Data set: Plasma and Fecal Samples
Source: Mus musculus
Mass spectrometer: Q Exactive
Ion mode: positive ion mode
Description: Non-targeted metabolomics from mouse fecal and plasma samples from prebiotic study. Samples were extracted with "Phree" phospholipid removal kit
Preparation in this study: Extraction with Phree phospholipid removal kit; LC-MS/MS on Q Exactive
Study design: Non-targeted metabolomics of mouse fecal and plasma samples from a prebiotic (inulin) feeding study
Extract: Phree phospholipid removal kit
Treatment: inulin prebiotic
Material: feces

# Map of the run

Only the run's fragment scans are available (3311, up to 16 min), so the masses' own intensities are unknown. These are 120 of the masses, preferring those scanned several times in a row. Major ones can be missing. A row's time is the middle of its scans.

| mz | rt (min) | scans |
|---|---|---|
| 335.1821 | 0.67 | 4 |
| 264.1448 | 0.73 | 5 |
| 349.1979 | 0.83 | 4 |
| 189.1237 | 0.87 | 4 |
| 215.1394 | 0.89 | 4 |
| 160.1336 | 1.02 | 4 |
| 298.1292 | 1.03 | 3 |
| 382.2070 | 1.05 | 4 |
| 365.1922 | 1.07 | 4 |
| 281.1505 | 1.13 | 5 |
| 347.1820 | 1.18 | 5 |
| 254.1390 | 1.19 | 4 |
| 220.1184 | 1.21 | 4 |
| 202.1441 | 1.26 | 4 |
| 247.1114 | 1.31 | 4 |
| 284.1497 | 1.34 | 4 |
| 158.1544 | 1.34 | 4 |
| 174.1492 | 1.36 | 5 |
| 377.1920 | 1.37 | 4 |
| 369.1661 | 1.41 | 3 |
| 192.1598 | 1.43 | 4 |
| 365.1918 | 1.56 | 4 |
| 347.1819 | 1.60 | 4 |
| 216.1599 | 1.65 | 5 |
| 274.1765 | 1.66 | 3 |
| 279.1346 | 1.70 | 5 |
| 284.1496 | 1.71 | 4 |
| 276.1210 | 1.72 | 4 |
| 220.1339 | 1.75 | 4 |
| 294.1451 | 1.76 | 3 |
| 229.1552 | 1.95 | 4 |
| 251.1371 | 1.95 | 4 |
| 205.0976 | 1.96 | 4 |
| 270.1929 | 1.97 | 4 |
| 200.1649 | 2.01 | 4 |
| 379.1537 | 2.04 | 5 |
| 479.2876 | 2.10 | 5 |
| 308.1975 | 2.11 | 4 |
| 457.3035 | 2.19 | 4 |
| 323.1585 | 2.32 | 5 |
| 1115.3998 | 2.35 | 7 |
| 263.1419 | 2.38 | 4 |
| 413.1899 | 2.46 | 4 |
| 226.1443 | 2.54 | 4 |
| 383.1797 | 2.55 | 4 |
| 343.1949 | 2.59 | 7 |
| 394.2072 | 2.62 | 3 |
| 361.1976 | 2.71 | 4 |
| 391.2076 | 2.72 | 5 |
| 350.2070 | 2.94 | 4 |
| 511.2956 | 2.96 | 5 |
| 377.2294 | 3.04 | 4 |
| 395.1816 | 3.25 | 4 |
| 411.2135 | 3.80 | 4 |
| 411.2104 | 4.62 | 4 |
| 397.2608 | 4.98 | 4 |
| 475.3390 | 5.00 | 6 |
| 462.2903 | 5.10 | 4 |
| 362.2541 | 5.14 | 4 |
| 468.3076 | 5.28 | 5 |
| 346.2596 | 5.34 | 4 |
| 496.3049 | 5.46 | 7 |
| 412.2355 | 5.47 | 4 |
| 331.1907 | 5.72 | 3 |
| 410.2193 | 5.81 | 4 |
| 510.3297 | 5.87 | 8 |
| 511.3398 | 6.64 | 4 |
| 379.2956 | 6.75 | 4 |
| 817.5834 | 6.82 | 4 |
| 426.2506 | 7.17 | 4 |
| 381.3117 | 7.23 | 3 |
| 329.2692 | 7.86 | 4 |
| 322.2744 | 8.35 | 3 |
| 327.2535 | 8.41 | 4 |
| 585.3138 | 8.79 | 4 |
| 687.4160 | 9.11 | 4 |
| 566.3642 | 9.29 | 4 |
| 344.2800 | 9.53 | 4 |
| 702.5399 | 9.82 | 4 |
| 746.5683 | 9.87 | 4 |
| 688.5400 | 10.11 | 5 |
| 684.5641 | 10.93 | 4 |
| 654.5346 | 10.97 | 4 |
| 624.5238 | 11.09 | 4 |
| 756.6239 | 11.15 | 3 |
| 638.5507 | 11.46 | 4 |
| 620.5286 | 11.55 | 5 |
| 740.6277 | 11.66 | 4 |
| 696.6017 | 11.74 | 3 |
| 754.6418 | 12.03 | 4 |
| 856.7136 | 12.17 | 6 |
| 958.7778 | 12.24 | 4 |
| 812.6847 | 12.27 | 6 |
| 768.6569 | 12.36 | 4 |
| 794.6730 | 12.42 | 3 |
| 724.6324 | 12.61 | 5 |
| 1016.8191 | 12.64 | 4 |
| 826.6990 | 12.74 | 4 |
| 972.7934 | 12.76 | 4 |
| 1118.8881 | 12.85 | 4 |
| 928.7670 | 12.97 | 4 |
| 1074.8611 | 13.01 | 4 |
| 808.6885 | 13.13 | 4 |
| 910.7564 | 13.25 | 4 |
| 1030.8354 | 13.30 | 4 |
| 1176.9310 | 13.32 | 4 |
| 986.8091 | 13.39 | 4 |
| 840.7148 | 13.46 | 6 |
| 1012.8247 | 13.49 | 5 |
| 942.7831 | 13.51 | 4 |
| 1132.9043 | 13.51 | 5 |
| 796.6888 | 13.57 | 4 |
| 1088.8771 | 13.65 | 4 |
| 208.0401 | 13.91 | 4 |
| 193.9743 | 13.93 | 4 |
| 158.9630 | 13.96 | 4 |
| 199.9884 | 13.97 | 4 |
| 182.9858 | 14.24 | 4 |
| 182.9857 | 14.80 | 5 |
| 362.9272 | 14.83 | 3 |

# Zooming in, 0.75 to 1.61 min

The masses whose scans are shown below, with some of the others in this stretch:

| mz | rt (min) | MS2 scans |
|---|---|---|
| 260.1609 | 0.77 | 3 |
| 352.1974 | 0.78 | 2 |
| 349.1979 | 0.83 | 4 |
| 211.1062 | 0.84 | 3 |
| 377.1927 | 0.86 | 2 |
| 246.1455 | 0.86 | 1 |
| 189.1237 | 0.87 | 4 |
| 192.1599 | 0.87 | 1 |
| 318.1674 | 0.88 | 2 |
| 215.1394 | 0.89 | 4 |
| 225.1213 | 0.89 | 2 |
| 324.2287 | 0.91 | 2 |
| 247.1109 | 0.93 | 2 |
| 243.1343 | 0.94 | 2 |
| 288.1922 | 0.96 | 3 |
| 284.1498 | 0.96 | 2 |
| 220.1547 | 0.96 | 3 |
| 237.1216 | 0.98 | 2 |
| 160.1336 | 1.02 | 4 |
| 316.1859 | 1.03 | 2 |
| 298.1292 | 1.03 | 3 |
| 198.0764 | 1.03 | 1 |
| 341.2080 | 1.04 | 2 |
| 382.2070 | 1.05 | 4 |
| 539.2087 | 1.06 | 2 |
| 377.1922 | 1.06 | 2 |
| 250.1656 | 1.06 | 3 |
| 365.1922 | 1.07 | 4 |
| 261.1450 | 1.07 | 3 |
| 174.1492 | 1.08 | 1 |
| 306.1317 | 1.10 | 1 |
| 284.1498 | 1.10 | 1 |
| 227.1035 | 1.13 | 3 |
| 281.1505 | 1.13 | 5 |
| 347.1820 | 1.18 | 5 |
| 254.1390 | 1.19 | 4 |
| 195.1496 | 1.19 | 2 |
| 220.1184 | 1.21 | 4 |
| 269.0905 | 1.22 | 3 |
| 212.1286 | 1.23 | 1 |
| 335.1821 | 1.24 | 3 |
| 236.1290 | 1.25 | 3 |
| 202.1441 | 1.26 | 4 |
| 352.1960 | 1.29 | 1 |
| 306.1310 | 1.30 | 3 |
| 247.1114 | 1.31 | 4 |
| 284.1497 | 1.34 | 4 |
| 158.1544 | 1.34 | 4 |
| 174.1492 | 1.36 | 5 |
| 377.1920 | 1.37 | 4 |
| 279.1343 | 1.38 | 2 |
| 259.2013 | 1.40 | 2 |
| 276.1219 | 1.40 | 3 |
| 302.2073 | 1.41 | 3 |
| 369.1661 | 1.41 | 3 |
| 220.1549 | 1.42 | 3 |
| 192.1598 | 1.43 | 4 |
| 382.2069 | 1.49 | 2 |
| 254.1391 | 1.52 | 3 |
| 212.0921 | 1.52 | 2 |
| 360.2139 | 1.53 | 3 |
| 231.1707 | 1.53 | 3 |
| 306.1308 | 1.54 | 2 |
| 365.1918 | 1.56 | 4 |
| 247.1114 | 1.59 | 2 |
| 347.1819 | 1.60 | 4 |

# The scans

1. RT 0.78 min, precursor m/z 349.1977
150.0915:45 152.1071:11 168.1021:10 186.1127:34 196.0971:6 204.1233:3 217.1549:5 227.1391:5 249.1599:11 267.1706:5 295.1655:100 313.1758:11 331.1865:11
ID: Likely formula C15H28N2O7 ([M+H]+, ion C15H29N2O7+). Likely class: Carboxylic acids and derivatives.
Annotated peaks: 331.1865 C15H27N2O6+ loss of H2O; 313.1758 C15H25N2O5+ loss of 2 H2O; 295.1655 C15H23N2O4+ loss of 3 H2O; 267.1706 C14H23N2O3+; 249.1599 C14H21N2O2+; 227.1391 C11H19N2O3+ loss of C4H10O4; 217.1549 C10H21N2O3+ loss of C5H8O4; 186.1127 C9H16NO3+ loss of C6H13NO4; 168.1021 C9H14NO2+ loss of C6H15NO5; 152.1071 C9H14NO+ loss of C6H15NO6; 150.0915 C9H12NO+

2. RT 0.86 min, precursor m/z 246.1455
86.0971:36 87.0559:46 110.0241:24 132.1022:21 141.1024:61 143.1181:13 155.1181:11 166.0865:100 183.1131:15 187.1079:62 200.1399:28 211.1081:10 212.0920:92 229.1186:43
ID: Likely formula C10H19N3O4 ([M+H]+, ion C10H20N3O4+).
Candidates for C10H19N3O4 [M+H]+, with the chance of each: Asparaginyl-Isoleucine, CCC(C)C(NC(=O)C(N)CC(N)=O)C(=O)O 18%; Asn-Leu, CC(C)CC(NC(=O)C(N)CC(N)=O)C(=O)O 4%; something else 78%
Annotated peaks: 229.1186 C10H17N2O4+ loss of NH3; 211.1081 C10H15N2O3+ loss of H2O + NH3; 200.1399 C9H18N3O2+ loss of CH2O2; 187.1079 C8H15N2O3+ loss of C2H5NO; 183.1131 C9H15N2O2+ loss of CH5NO2; 166.0865 C9H12NO2+; 155.1181 C8H15N2O+ loss of C2H5NO3; 143.1181 C7H15N2O+ loss of C3H5NO3; 141.1024 C7H13N2O+ loss of C3H7NO3; 132.1022 C6H14NO2+ loss of C4H6N2O2; 110.0241 C5H4NO2+; 87.0559 C3H7N2O+ loss of C7H13NO3; 86.0971 C5H12N+ loss of C5H8N2O4

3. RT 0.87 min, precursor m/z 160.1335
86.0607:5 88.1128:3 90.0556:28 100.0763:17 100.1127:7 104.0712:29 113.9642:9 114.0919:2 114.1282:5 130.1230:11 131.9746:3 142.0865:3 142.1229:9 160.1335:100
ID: Composition C8H18NO2+; not identified further.
Annotated peaks: 160.1335 precursor; 142.1229 C8H16NO+ loss of H2O; 130.1230 C7H16NO+ loss of CH2O; 114.1282 C7H16N+ loss of CH2O2; 114.0919 C6H12NO+ loss of C2H6O; 104.0712 C4H10NO2+ loss of C4H8; 100.1127 C6H14N+ loss of C2H4O2; 100.0763 C5H10NO+ loss of C3H8O; 90.0556 C3H8NO2+ loss of C5H10; 88.1128 C5H14N+ loss of C3H4O2; 86.0607 C4H8NO+ loss of C4H10O

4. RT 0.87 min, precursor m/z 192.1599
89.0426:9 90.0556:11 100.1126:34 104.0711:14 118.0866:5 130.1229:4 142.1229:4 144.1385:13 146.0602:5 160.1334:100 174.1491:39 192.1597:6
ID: Likely formula C9H21NO3 ([M+H]+, ion C9H22NO3+).
Candidates for C9H21NO3 [M+H]+, with the chance of each: 2-(hydroxymethyl)-2-(3-methylbutylamino)propane-1,3-diol, CC(C)CCNC(CO)(CO)CO 24%; 2-(hydroxymethyl)-2-(pentan-2-ylamino)propane-1,3-diol, CCCC(C)NC(CO)(CO)CO 19%; 2-(hydroxymethyl)-2-(2-methylbutylamino)propane-1,3-diol, CCC(C)CNC(CO)(CO)CO 9%; 4-(3-methylbutylamino)butane-1,2,3-triol, CC(C)CCNCC(O)C(O)CO 3%; something else 45%
Annotated peaks: 192.1597 precursor; 174.1491 C9H20NO2+ loss of H2O; 160.1334 C8H18NO2+ loss of CH4O; 144.1385 C8H18NO+ loss of CH4O2; 142.1229 C8H16NO+; 118.0866 C5H12NO2+ loss of C4H10O; 104.0711 C4H10NO2+ loss of C5H12O; 100.1126 C6H14N+ loss of C3H8O3; 90.0556 C3H8NO2+ loss of C6H14O

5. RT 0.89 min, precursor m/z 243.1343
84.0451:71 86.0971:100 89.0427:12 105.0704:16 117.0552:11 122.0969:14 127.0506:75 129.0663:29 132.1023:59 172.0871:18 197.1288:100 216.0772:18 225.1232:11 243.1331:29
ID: Composition C11H19N2O4+; not identified further. Likely class: Carboxylic acids and derivatives.
Annotated peaks: 243.1331 precursor; 225.1232 C11H17N2O3+ loss of H2O; 197.1288 C10H17N2O2+ loss of CH2O2; 132.1023 C6H14NO2+ loss of C5H5NO2; 129.0663 C5H9N2O2+ loss of C6H10O2; 127.0506 C5H7N2O2+ loss of C6H12O2; 122.0969 C8H12N+ loss of C3H7NO4; 117.0552 C5H9O3+ loss of C6H10N2O; 105.0704 C8H9+ loss of C3H10N2O4; 86.0971 C5H12N+ loss of C6H7NO4; 84.0451 C4H6NO+ loss of C7H13NO3

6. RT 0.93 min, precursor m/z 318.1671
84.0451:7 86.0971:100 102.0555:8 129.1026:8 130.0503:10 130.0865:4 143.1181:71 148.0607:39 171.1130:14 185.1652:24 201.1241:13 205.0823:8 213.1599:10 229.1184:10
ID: Likely formula C13H23N3O6 ([M+H]+, ion C13H24N3O6+). Likely class: Polypeptides.
Candidates for C13H23N3O6 [M+H]+, with the chance of each: Leu-Gly-Glu, CC(C)CC(N)C(=O)NCC(=O)NC(CCC(=O)O)C(=O)O 10%; Ile-Gly-Glu, CCC(C)C(N)C(=O)NCC(=O)NC(CCC(=O)O)C(=O)O 4%; something else 86%
Annotated peaks: 229.1184 C10H17N2O4+ loss of C3H7NO2; 213.1599 C11H21N2O2+ loss of C2H3NO4; 205.0823 C7H13N2O5+ loss of C6H11NO; 201.1241 C9H17N2O3+ loss of C4H7NO3; 185.1652 C10H21N2O+ loss of C3H3NO5; 171.1130 C8H15N2O2+ loss of C5H9NO4; 148.0607 C5H10NO4+ loss of C8H14N2O2; 143.1181 C7H15N2O+ loss of C6H9NO5; 130.0865 C6H12NO2+ loss of C7H12N2O4; 130.0503 C5H8NO3+ loss of C8H16N2O3; 129.1026 C6H13N2O+ loss of C7H11NO5; 102.0555 C4H8NO2+; 86.0971 C5H12N+; 84.0451 C4H6NO+

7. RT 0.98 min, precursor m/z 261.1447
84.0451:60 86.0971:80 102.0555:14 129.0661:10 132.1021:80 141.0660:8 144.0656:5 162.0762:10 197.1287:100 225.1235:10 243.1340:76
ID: Likely formula C11H20N2O5 ([M+H]+, ion C11H21N2O5+). Likely class: Carboxylic acids and derivatives.
Candidates for C11H20N2O5 [M+H]+, with the chance of each: glutamylisoleucine, CCC(C)C(NC(=O)C(N)CCC(=O)O)C(=O)O 43%; Glu-Leu, CC(C)CC(NC(=O)C(N)CCC(=O)O)C(=O)O 3%; gamma-Glu-Ile, CCC(C)C(NC(=O)CCC(N)C(=O)O)C(=O)O 3%; something else 51%
Annotated peaks: 243.1340 C11H19N2O4+ loss of H2O; 225.1235 C11H17N2O3+ loss of 2 H2O; 197.1287 C10H17N2O2+ loss of CH2O2 + H2O; 162.0762 C6H12NO4+ loss of C5H9NO; 144.0656 C6H10NO3+ loss of C5H11NO2; 141.0660 C6H9N2O2+ loss of C5H12O3; 132.1021 C6H14NO2+ loss of C5H7NO3; 129.0661 C5H9N2O2+ loss of C6H12O3; 102.0555 C4H8NO2+ loss of C7H13NO3; 86.0971 C5H12N+ loss of C6H9NO5; 84.0451 C4H6NO+ loss of C7H15NO4

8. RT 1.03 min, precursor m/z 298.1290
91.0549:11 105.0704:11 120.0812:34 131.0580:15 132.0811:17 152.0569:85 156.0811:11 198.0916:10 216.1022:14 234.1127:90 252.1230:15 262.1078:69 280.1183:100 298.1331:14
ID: Likely formula C14H19NO6 ([M+H]+, ion C14H20NO6+). Likely class: Carboxylic acids and derivatives.
Candidates for C14H19NO6 [M+H]+, with the chance of each: O=C(O)C(Cc1ccccc1)NCC1(O)OCC(O)C1O 24%; O=C(O)C(Cc1ccccc1)NCC(=O)C(O)C(O)CO 19%; something else 57%
Annotated peaks: 280.1183 C14H18NO5+ loss of H2O; 262.1078 C14H16NO4+ loss of 2 H2O; 252.1230 C13H18NO4+ loss of CH2O2; 234.1127 C13H16NO3+ loss of CH2O2 + H2O; 216.1022 C13H14NO2+; 198.0916 C13H12NO+; 156.0811 C11H10N+; 132.0811 C9H10N+ loss of C5H10O6; 120.0812 C8H10N+ loss of C6H10O6; 105.0704 C8H9+ loss of C6H11NO6; 91.0549 C7H7+

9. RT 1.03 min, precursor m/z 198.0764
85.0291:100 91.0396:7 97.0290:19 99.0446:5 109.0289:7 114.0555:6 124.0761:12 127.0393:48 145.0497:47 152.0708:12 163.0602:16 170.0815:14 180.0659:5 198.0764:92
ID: Formula only (level 4): ion C9H12NO4+; adduct uncertain.
Annotated peaks: 198.0764 precursor; 180.0659 C9H10NO3+ loss of H2O; 170.0815 C8H12NO3+ loss of CO; 152.0708 C8H10NO2+ loss of CH2O2; 145.0497 C6H9O4+ loss of C3H3N; 127.0393 C6H7O3+ loss of C3H5NO; 124.0761 C7H10NO+ loss of C2H2O3; 114.0555 C5H8NO2+ loss of C4H4O2; 109.0289 C6H5O2+ loss of C3H7NO2; 99.0446 C5H7O2+ loss of C4H5NO2; 97.0290 C5H5O2+ loss of C4H7NO2; 91.0396 C3H7O3+ loss of C6H5NO; 85.0291 C4H5O2+ loss of C5H7NO2

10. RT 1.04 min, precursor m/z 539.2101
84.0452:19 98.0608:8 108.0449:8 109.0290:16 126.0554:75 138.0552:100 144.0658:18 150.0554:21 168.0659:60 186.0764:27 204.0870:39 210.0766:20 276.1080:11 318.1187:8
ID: C21H34N2O14, seen as [M+H]+. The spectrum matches (NAG)(DAM)-None, CC(=O)NC1C(OC2C(COC(C)=O)OC(O)C(NC(C)=O)C2OC(C)C(=O)O)OC(CO)C(O)C1O (MSI level 2). Regioisomers cannot be ruled out by MS2. Belongs to Organic oxygen compounds / Organooxygen compounds.
Annotated peaks: 210.0766 C10H12NO4+; 204.0870 C8H14NO5+ HexNAc oxonium; 186.0764 C8H12NO4+; 168.0659 C8H10NO3+; 150.0554 C8H8NO2+; 144.0658 C6H10NO3+; 138.0552 C7H8NO2+; 126.0554 C6H8NO2+; 109.0290 C6H5O2+; 108.0449 C6H6NO+; 84.0452 C4H6NO+

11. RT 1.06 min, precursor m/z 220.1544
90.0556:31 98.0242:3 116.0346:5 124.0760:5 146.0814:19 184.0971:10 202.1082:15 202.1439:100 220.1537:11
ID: Likely formula C10H21NO4 ([M+H]+, ion C10H22NO4+).
Annotated peaks: 220.1537 precursor; 202.1439 C10H20NO3+ loss of H2O; 146.0814 C6H12NO3+ loss of C4H10O; 124.0760 C7H10NO+; 116.0346 C4H6NO3+; 90.0556 C3H8NO2+ loss of C7H14O2

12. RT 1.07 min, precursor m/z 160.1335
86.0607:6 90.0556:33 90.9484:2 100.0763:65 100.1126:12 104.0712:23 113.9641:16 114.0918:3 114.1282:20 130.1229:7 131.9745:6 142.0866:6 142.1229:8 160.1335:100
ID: Composition C8H18NO2+; not identified further.
Annotated peaks: 160.1335 precursor; 142.1229 C8H16NO+ loss of H2O; 130.1229 C7H16NO+ loss of CH2O; 114.1282 C7H16N+ loss of CH2O2; 114.0918 C6H12NO+ loss of C2H6O; 104.0712 C4H10NO2+ loss of C4H8; 100.1126 C6H14N+ loss of C2H4O2; 100.0763 C5H10NO+ loss of C3H8O; 90.0556 C3H8NO2+ loss of C5H10; 86.0607 C4H8NO+ loss of C4H10O

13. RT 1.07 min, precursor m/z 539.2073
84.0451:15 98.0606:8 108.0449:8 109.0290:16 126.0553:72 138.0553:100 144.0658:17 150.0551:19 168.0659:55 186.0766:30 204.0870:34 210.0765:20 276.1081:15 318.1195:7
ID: C21H34N2O14, seen as [M+H]+. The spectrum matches (NAG)(DAM)-None, CC(=O)NC1C(OC2C(COC(C)=O)OC(O)C(NC(C)=O)C2OC(C)C(=O)O)OC(CO)C(O)C1O (MSI level 2).
Annotated peaks: 210.0765 C10H12NO4+; 204.0870 C8H14NO5+ HexNAc oxonium; 186.0766 C8H12NO4+; 168.0659 C8H10NO3+; 150.0551 C8H8NO2+; 144.0658 C6H10NO3+; 138.0553 C7H8NO2+; 126.0553 C6H8NO2+; 109.0290 C6H5O2+; 108.0449 C6H6NO+; 84.0451 C4H6NO+

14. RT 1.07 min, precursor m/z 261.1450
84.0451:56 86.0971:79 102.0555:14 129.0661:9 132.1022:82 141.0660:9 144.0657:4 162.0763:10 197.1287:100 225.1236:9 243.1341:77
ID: Likely formula C11H20N2O5 ([M+H]+, ion C11H21N2O5+). Likely class: Carboxylic acids and derivatives.
Candidates for C11H20N2O5 [M+H]+, with the chance of each: Glu-Leu, CC(C)CC(NC(=O)C(N)CCC(=O)O)C(=O)O 50%; glutamylisoleucine, CCC(C)C(NC(=O)C(N)CCC(=O)O)C(=O)O 4%; something else 46%
Annotated peaks: 243.1341 C11H19N2O4+ loss of H2O; 225.1236 C11H17N2O3+ loss of 2 H2O; 197.1287 C10H17N2O2+ loss of CH2O2 + H2O; 162.0763 C6H12NO4+ loss of C5H9NO; 144.0657 C6H10NO3+ loss of C5H11NO2; 141.0660 C6H9N2O2+ loss of C5H12O3; 132.1022 C6H14NO2+ loss of C5H7NO3; 129.0661 C5H9N2O2+ loss of C6H12O3; 102.0555 C4H8NO2+ loss of C7H13NO3; 86.0971 C5H12N+ loss of C6H9NO5; 84.0451 C4H6NO+ loss of C7H15NO4

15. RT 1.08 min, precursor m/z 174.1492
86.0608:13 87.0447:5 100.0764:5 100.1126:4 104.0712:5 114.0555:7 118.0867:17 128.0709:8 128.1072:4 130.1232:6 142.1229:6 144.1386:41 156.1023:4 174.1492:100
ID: Likely formula C9H19NO2 ([M+H]+, ion C9H20NO2+).
Annotated peaks: 174.1492 precursor; 144.1386 C8H18NO+ loss of CH2O; 142.1229 C8H16NO+ loss of CH4O; 130.1232 C7H16NO+ loss of C2H4O; 128.1072 C7H14NO+ loss of C2H6O; 118.0867 C5H12NO2+ loss of C4H8; 104.0712 C4H10NO2+ loss of C5H10; 100.1126 C6H14N+ loss of C3H6O2; 100.0764 C5H10NO+ loss of C4H10O; 87.0447 C4H7O2+ loss of C5H13N; 86.0608 C4H8NO+ loss of C5H12O

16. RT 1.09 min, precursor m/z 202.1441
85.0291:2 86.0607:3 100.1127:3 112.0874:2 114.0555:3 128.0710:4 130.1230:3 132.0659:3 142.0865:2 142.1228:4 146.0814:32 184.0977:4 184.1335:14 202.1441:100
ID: Composition C10H20NO3+; not identified further.
Annotated peaks: 202.1441 precursor; 184.1335 C10H18NO2+ loss of H2O; 146.0814 C6H12NO3+ loss of C4H8; 142.1228 C8H16NO+ loss of C2H4O2; 142.0865 C7H12NO2+ loss of C3H8O; 132.0659 C5H10NO3+ loss of C5H10; 130.1230 C7H16NO+ loss of C3H4O2; 128.0710 C6H10NO2+ loss of C4H10O; 114.0555 C5H8NO2+ loss of C5H12O; 100.1127 C6H14N+ loss of C4H6O3; 86.0607 C4H8NO+ loss of C6H12O2; 85.0291 C4H5O2+ loss of C6H15NO

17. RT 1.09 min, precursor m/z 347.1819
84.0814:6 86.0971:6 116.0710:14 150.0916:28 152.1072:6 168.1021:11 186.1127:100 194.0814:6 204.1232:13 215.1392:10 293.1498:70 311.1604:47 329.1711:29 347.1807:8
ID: Likely formula C15H26N2O7 ([M+H]+, ion C15H27N2O7+). Likely class: Carboxylic acids and derivatives.
Annotated peaks: 347.1807 precursor; 329.1711 C15H25N2O6+ loss of H2O; 311.1604 C15H23N2O5+ loss of 2 H2O; 293.1498 C15H21N2O4+ loss of 3 H2O; 215.1392 C10H19N2O3+ loss of C5H8O4; 204.1232 C9H18NO4+ loss of C6H9NO3; 186.1127 C9H16NO3+ loss of C6H11NO4; 168.1021 C9H14NO2+ loss of C6H13NO5; 152.1072 C9H14NO+ loss of C6H13NO6; 150.0916 C9H12NO+ loss of C6H15NO6; 116.0710 C5H10NO2+; 86.0971 C5H12N+; 84.0814 C5H10N+

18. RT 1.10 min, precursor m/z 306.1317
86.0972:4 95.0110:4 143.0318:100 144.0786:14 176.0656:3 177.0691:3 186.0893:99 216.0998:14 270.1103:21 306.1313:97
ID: Likely formula C14H21NO5 ([M+Na]+, ion C14H21NNaO5+).
Candidates for C14H21NO5 [M+Na]+, with the chance of each: 3,4,5,6-tetrahydroxy-2-(2-phenylethylamino)hexanal, O=CC(NCCc1ccccc1)C(O)C(O)C(O)CO 17%; something else 83%
Annotated peaks: 306.1313 precursor; 216.0998 C11H15NNaO2+ loss of C3H6O3; 186.0893 C10H13NNaO+ loss of C4H8O4; 144.0786 C8H11NNa+ loss of C6H10O5; 143.0318 C4H8NaO4+ loss of C10H13NO; 95.0110 C3H4NaO2+; 86.0972 C5H12N+

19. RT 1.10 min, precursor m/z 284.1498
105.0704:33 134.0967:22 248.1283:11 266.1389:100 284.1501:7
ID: Elutes with scan 18, and the two masses fit one molecule, C14H21NO5, as [M+Na]+ there and [M+H]+ here. So this ion is probably C14H22NO5+.
Annotated peaks: 284.1501 precursor; 266.1389 C14H20NO4+ loss of H2O; 248.1283 C14H18NO3+ loss of 2 H2O; 134.0967 C9H12N+ loss of C5H10O5; 105.0704 C8H9+ loss of C6H13NO5

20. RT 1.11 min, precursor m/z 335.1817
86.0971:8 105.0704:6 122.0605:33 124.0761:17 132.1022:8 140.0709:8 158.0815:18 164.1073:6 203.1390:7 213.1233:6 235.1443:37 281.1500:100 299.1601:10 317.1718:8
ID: Likely formula C14H26N2O7 ([M+H]+, ion C14H27N2O7+).
Annotated peaks: 317.1718 C14H25N2O6+ loss of H2O; 299.1601 C14H23N2O5+ loss of 2 H2O; 281.1500 C14H21N2O4+ loss of 3 H2O; 235.1443 C13H19N2O2+; 213.1233 C10H17N2O3+ loss of C4H10O4; 203.1390 C9H19N2O3+ loss of C5H8O4; 164.1073 C10H14NO+; 158.0815 C7H12NO3+ loss of C7H15NO4; 140.0709 C7H10NO2+ loss of C7H17NO5; 132.1022 C6H14NO2+; 124.0761 C7H10NO+; 122.0605 C7H8NO+; 105.0704 C8H9+; 86.0971 C5H12N+

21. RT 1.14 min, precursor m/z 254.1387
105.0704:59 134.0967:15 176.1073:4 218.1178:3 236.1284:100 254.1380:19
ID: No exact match. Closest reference: a known compound, OCC(O)C(O)C(O)CNCCc1ccccc1 ([M+H]+ 256.1543), shifted by -2.0157 (-H2). 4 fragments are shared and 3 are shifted. So [M+H]+ of C13H19NO4. Likely change: two fewer hydrogens (one more ring or double bond).
Annotated peaks: 254.1380 precursor; 236.1284 C13H18NO3+ loss of H2O; 218.1178 C13H16NO2+ loss of 2 H2O; 134.0967 C9H12N+ loss of C4H8O4; 105.0704 C8H9+ loss of C5H11NO4

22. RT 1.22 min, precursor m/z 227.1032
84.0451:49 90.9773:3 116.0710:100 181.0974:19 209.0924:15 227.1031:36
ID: Likely formula C10H14N2O4 ([M+H]+, ion C10H15N2O4+).
Candidates for C10H14N2O4 [M+H]+, with the chance of each: PyroGlu-Pro, O=C1CCC(C(=O)N2CCCC2C(=O)O)N1 30%; CC1=NC(C(=O)N2CCCC2C(=O)O)CO1 5%; Cyclo(Pro-Glu), O=C(O)CCC1NC(=O)C2CCCN2C1=O 3%; something else 62%
Annotated peaks: 227.1031 precursor; 209.0924 C10H13N2O3+ loss of H2O; 181.0974 C9H13N2O2+ loss of CH2O2; 116.0710 C5H10NO2+ loss of C5H5NO2; 84.0451 C4H6NO+ loss of C6H9NO3

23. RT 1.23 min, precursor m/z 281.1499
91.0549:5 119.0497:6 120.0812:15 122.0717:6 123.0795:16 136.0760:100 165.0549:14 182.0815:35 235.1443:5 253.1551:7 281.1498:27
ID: Composition C14H21N2O4+; not identified further. Likely class: Carboxylic acids and derivatives.
Annotated peaks: 281.1498 precursor; 253.1551 C13H21N2O3+ loss of CO; 235.1443 C13H19N2O2+ loss of CH2O2; 182.0815 C9H12NO3+ loss of C5H9NO; 165.0549 C9H9O3+ loss of C5H12N2O; 136.0760 C8H10NO+ loss of C6H11NO3; 120.0812 C8H10N+ loss of C6H11NO4; 119.0497 C8H7O+ loss of C6H14N2O3; 91.0549 C7H7+ loss of C7H14N2O4

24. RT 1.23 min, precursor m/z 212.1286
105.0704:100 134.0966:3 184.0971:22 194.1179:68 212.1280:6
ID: Likely formula C11H17NO3 ([M+H]+, ion C11H18NO3+).
Annotated peaks: 212.1280 precursor; 194.1179 C11H16NO2+ loss of H2O; 184.0971 C9H14NO3+ loss of C2H4; 105.0704 C8H9+ loss of C3H9NO3

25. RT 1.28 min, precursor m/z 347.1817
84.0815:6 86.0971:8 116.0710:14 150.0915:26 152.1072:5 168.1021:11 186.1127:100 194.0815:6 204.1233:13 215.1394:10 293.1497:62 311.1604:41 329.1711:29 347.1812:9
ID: Likely formula C15H26N2O7 ([M+H]+, ion C15H27N2O7+). Likely class: Carboxylic acids and derivatives.
Annotated peaks: 347.1812 precursor; 329.1711 C15H25N2O6+ loss of H2O; 311.1604 C15H23N2O5+ loss of 2 H2O; 293.1497 C15H21N2O4+ loss of 3 H2O; 215.1394 C10H19N2O3+ loss of C5H8O4; 204.1233 C9H18NO4+ loss of C6H9NO3; 186.1127 C9H16NO3+ loss of C6H11NO4; 168.1021 C9H14NO2+ loss of C6H13NO5; 152.1072 C9H14NO+ loss of C6H13NO6; 150.0915 C9H12NO+ loss of C6H15NO6; 116.0710 C5H10NO2+; 86.0971 C5H12N+; 84.0815 C5H10N+

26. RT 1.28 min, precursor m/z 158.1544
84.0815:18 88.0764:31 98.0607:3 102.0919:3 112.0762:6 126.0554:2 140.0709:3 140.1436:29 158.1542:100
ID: Likely formula C9H19NO ([M+H]+, ion C9H20NO+).
Candidates for C9H19NO [M+H]+, with the chance of each: N-pentylbutanamide, CCCCCNC(=O)CCC 10%; something else 90%
Annotated peaks: 158.1542 precursor; 140.1436 C9H18N+ loss of H2O; 102.0919 C5H12NO+ loss of C4H8; 88.0764 C4H10NO+ loss of C5H10; 84.0815 C5H10N+ loss of C4H10O

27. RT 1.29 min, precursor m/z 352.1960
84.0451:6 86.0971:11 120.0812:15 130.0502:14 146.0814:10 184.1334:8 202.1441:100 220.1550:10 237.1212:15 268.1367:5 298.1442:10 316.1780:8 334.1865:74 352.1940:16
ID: Likely formula C15H29NO8 ([M+H]+, ion C15H30NO8+).
Annotated peaks: 352.1940 precursor; 334.1865 C15H28NO7+ loss of H2O; 316.1780 C15H26NO6+ loss of 2 H2O; 220.1550 C10H22NO4+ loss of C5H8O4; 202.1441 C10H20NO3+ loss of C5H10O5; 184.1334 C10H18NO2+ loss of C5H12O6; 146.0814 C6H12NO3+; 130.0502 C5H8NO3+; 120.0812 C8H10N+; 86.0971 C5H12N+; 84.0451 C4H6NO+

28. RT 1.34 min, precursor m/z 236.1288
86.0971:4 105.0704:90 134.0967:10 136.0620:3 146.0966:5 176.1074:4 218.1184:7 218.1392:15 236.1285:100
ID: This mass peaks at the same time as that of scan 21, and the two masses fit one molecule, C13H19NO4, as [M+H]+ there and [M+H-H2O]+ here. The ion is then C13H18NO3+.
Annotated peaks: 236.1285 precursor; 218.1184 C13H16NO2+ loss of H2O; 176.1074 C11H14NO+ loss of C2H4O2; 146.0966 C10H12N+ loss of C3H6O3; 134.0967 C9H12N+ loss of C4H6O3; 105.0704 C8H9+ loss of C5H9NO3; 86.0971 C5H12N+ loss of C8H6O3

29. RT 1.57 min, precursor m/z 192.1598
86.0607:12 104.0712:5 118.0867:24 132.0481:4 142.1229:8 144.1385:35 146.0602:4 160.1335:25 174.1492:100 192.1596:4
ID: Likely formula C9H21NO3 ([M+H]+, ion C9H22NO3+).
Candidates for C9H21NO3 [M+H]+, with the chance of each: 2-(hydroxymethyl)-2-(3-methylbutylamino)propane-1,3-diol, CC(C)CCNC(CO)(CO)CO 24%; 2-(hydroxymethyl)-2-(pentan-2-ylamino)propane-1,3-diol, CCCC(C)NC(CO)(CO)CO 19%; 2-(hydroxymethyl)-2-(2-methylbutylamino)propane-1,3-diol, CCC(C)CNC(CO)(CO)CO 9%; 4-(3-methylbutylamino)butane-1,2,3-triol, CC(C)CCNCC(O)C(O)CO 3%; something else 45%
Annotated peaks: 192.1596 precursor; 174.1492 C9H20NO2+ loss of H2O; 160.1335 C8H18NO2+ loss of CH4O; 144.1385 C8H18NO+ loss of CH4O2; 142.1229 C8H16NO+; 118.0867 C5H12NO2+ loss of C4H10O; 104.0712 C4H10NO2+ loss of C5H12O; 86.0607 C4H8NO+

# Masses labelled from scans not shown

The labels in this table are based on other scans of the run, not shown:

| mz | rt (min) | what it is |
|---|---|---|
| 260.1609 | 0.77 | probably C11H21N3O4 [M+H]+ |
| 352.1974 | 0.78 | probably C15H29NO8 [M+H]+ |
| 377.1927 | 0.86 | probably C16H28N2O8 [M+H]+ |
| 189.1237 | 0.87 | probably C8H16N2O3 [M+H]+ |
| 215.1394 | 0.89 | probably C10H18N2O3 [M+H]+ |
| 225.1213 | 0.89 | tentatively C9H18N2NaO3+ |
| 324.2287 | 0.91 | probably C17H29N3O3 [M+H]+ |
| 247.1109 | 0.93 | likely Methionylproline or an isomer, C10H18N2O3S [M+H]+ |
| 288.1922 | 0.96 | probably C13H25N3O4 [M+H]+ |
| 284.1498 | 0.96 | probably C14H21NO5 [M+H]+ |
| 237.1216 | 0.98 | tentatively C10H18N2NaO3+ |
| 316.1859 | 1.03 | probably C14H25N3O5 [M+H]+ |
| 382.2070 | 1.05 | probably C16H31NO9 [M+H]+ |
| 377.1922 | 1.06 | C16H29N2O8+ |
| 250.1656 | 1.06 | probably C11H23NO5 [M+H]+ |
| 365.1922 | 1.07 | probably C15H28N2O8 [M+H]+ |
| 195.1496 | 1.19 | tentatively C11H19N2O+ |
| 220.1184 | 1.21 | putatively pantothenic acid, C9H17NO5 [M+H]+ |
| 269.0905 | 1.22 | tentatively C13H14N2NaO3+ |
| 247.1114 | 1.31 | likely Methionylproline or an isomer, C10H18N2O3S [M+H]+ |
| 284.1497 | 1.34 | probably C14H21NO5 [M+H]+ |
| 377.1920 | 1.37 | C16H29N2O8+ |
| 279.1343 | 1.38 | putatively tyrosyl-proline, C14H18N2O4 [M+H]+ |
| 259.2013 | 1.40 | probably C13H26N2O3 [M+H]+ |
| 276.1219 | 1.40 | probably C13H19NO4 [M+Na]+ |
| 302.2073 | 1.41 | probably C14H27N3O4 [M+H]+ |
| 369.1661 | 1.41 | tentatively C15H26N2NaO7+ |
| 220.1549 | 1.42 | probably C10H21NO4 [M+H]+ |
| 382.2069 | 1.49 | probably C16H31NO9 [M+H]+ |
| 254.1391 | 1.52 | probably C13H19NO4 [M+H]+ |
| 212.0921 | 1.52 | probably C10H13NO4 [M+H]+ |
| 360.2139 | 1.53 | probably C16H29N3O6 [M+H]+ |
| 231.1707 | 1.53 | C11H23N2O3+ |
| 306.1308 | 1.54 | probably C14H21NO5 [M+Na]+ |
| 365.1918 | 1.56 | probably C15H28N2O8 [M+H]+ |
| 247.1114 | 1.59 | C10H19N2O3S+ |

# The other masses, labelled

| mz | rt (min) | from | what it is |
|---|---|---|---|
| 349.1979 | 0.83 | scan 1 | probably C15H28N2O7 [M+H]+ |
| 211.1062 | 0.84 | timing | probably [M+Na]+ of the molecule that gives 189.1237 (C8H16N2O3) |
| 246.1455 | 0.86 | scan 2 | probably C10H19N3O4 [M+H]+ |
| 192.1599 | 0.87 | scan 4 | probably C9H21NO3 [M+H]+ |
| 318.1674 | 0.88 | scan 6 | probably C13H23N3O6 [M+H]+ |
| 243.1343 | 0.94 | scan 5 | C11H19N2O4+ |
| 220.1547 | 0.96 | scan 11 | probably C10H21NO4 [M+H]+ |
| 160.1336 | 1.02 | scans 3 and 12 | C8H18NO2+ |
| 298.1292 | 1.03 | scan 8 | probably C14H19NO6 [M+H]+ |
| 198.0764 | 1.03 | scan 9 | C9H12NO4+ |
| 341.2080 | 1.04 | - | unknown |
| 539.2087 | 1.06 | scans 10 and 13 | putatively (NAG)(DAM)-None, C21H34N2O14 [M+H]+ |
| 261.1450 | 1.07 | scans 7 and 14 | probably C11H20N2O5 [M+H]+ |
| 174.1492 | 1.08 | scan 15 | probably C9H19NO2 [M+H]+ |
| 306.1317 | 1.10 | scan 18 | probably C14H21NO5 [M+Na]+ |
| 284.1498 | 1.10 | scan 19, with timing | probably [M+H]+ of the molecule that gives 306.1317 (C14H21NO5) |
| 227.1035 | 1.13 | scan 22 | probably C10H14N2O4 [M+H]+ |
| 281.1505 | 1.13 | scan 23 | C14H21N2O4+ |
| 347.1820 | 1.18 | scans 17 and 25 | probably C15H26N2O7 [M+H]+ |
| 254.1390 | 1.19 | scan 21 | probably C13H19NO4 [M+H]+ |
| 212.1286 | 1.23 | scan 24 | probably C11H17NO3 [M+H]+ |
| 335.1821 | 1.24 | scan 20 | probably C14H26N2O7 [M+H]+ |
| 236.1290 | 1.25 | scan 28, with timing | probably [M+H-H2O]+ of the molecule that gives 254.1390 (C13H19NO4) |
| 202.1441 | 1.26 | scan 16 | C10H20NO3+ |
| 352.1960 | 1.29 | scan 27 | probably C15H29NO8 [M+H]+ |
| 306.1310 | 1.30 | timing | probably [M+Na]+ of the molecule that gives 284.1497 (C14H21NO5) |
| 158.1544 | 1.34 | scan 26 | probably C9H19NO [M+H]+ |
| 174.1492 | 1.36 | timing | probably [M+H-H2O]+ of the molecule that gives 192.1598 (C9H21NO3) |
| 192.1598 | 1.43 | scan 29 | probably C9H21NO3 [M+H]+ |
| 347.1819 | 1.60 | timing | probably [M+H-H2O]+ of the molecule that gives 365.1918 (C15H28N2O8) |

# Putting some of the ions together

- At 0.87 min, 2 masses probably come from one molecule, C8H16N2O3: 189.1237 [M+H]+ and 211.1062 [M+Na]+.
- At 1.10 min, 2 masses probably come from one molecule, C14H21NO5: 306.1317 [M+Na]+ and 284.1498 [M+H]+.
- At 1.19 min, 2 masses probably come from one molecule, C13H19NO4: 254.1390 [M+H]+ and 236.1290 [M+H-H2O]+.
- At 1.34 min, 2 masses probably come from one molecule, C14H21NO5: 284.1497 [M+H]+ and 306.1310 [M+Na]+.
- At 1.43 min, 2 masses probably come from one molecule, C9H21NO3: 192.1598 [M+H]+ and 174.1492 [M+H-H2O]+.
- At 1.56 min, 2 masses probably come from one molecule, C15H28N2O8: 365.1918 [M+H]+ and 347.1819 [M+H-H2O]+.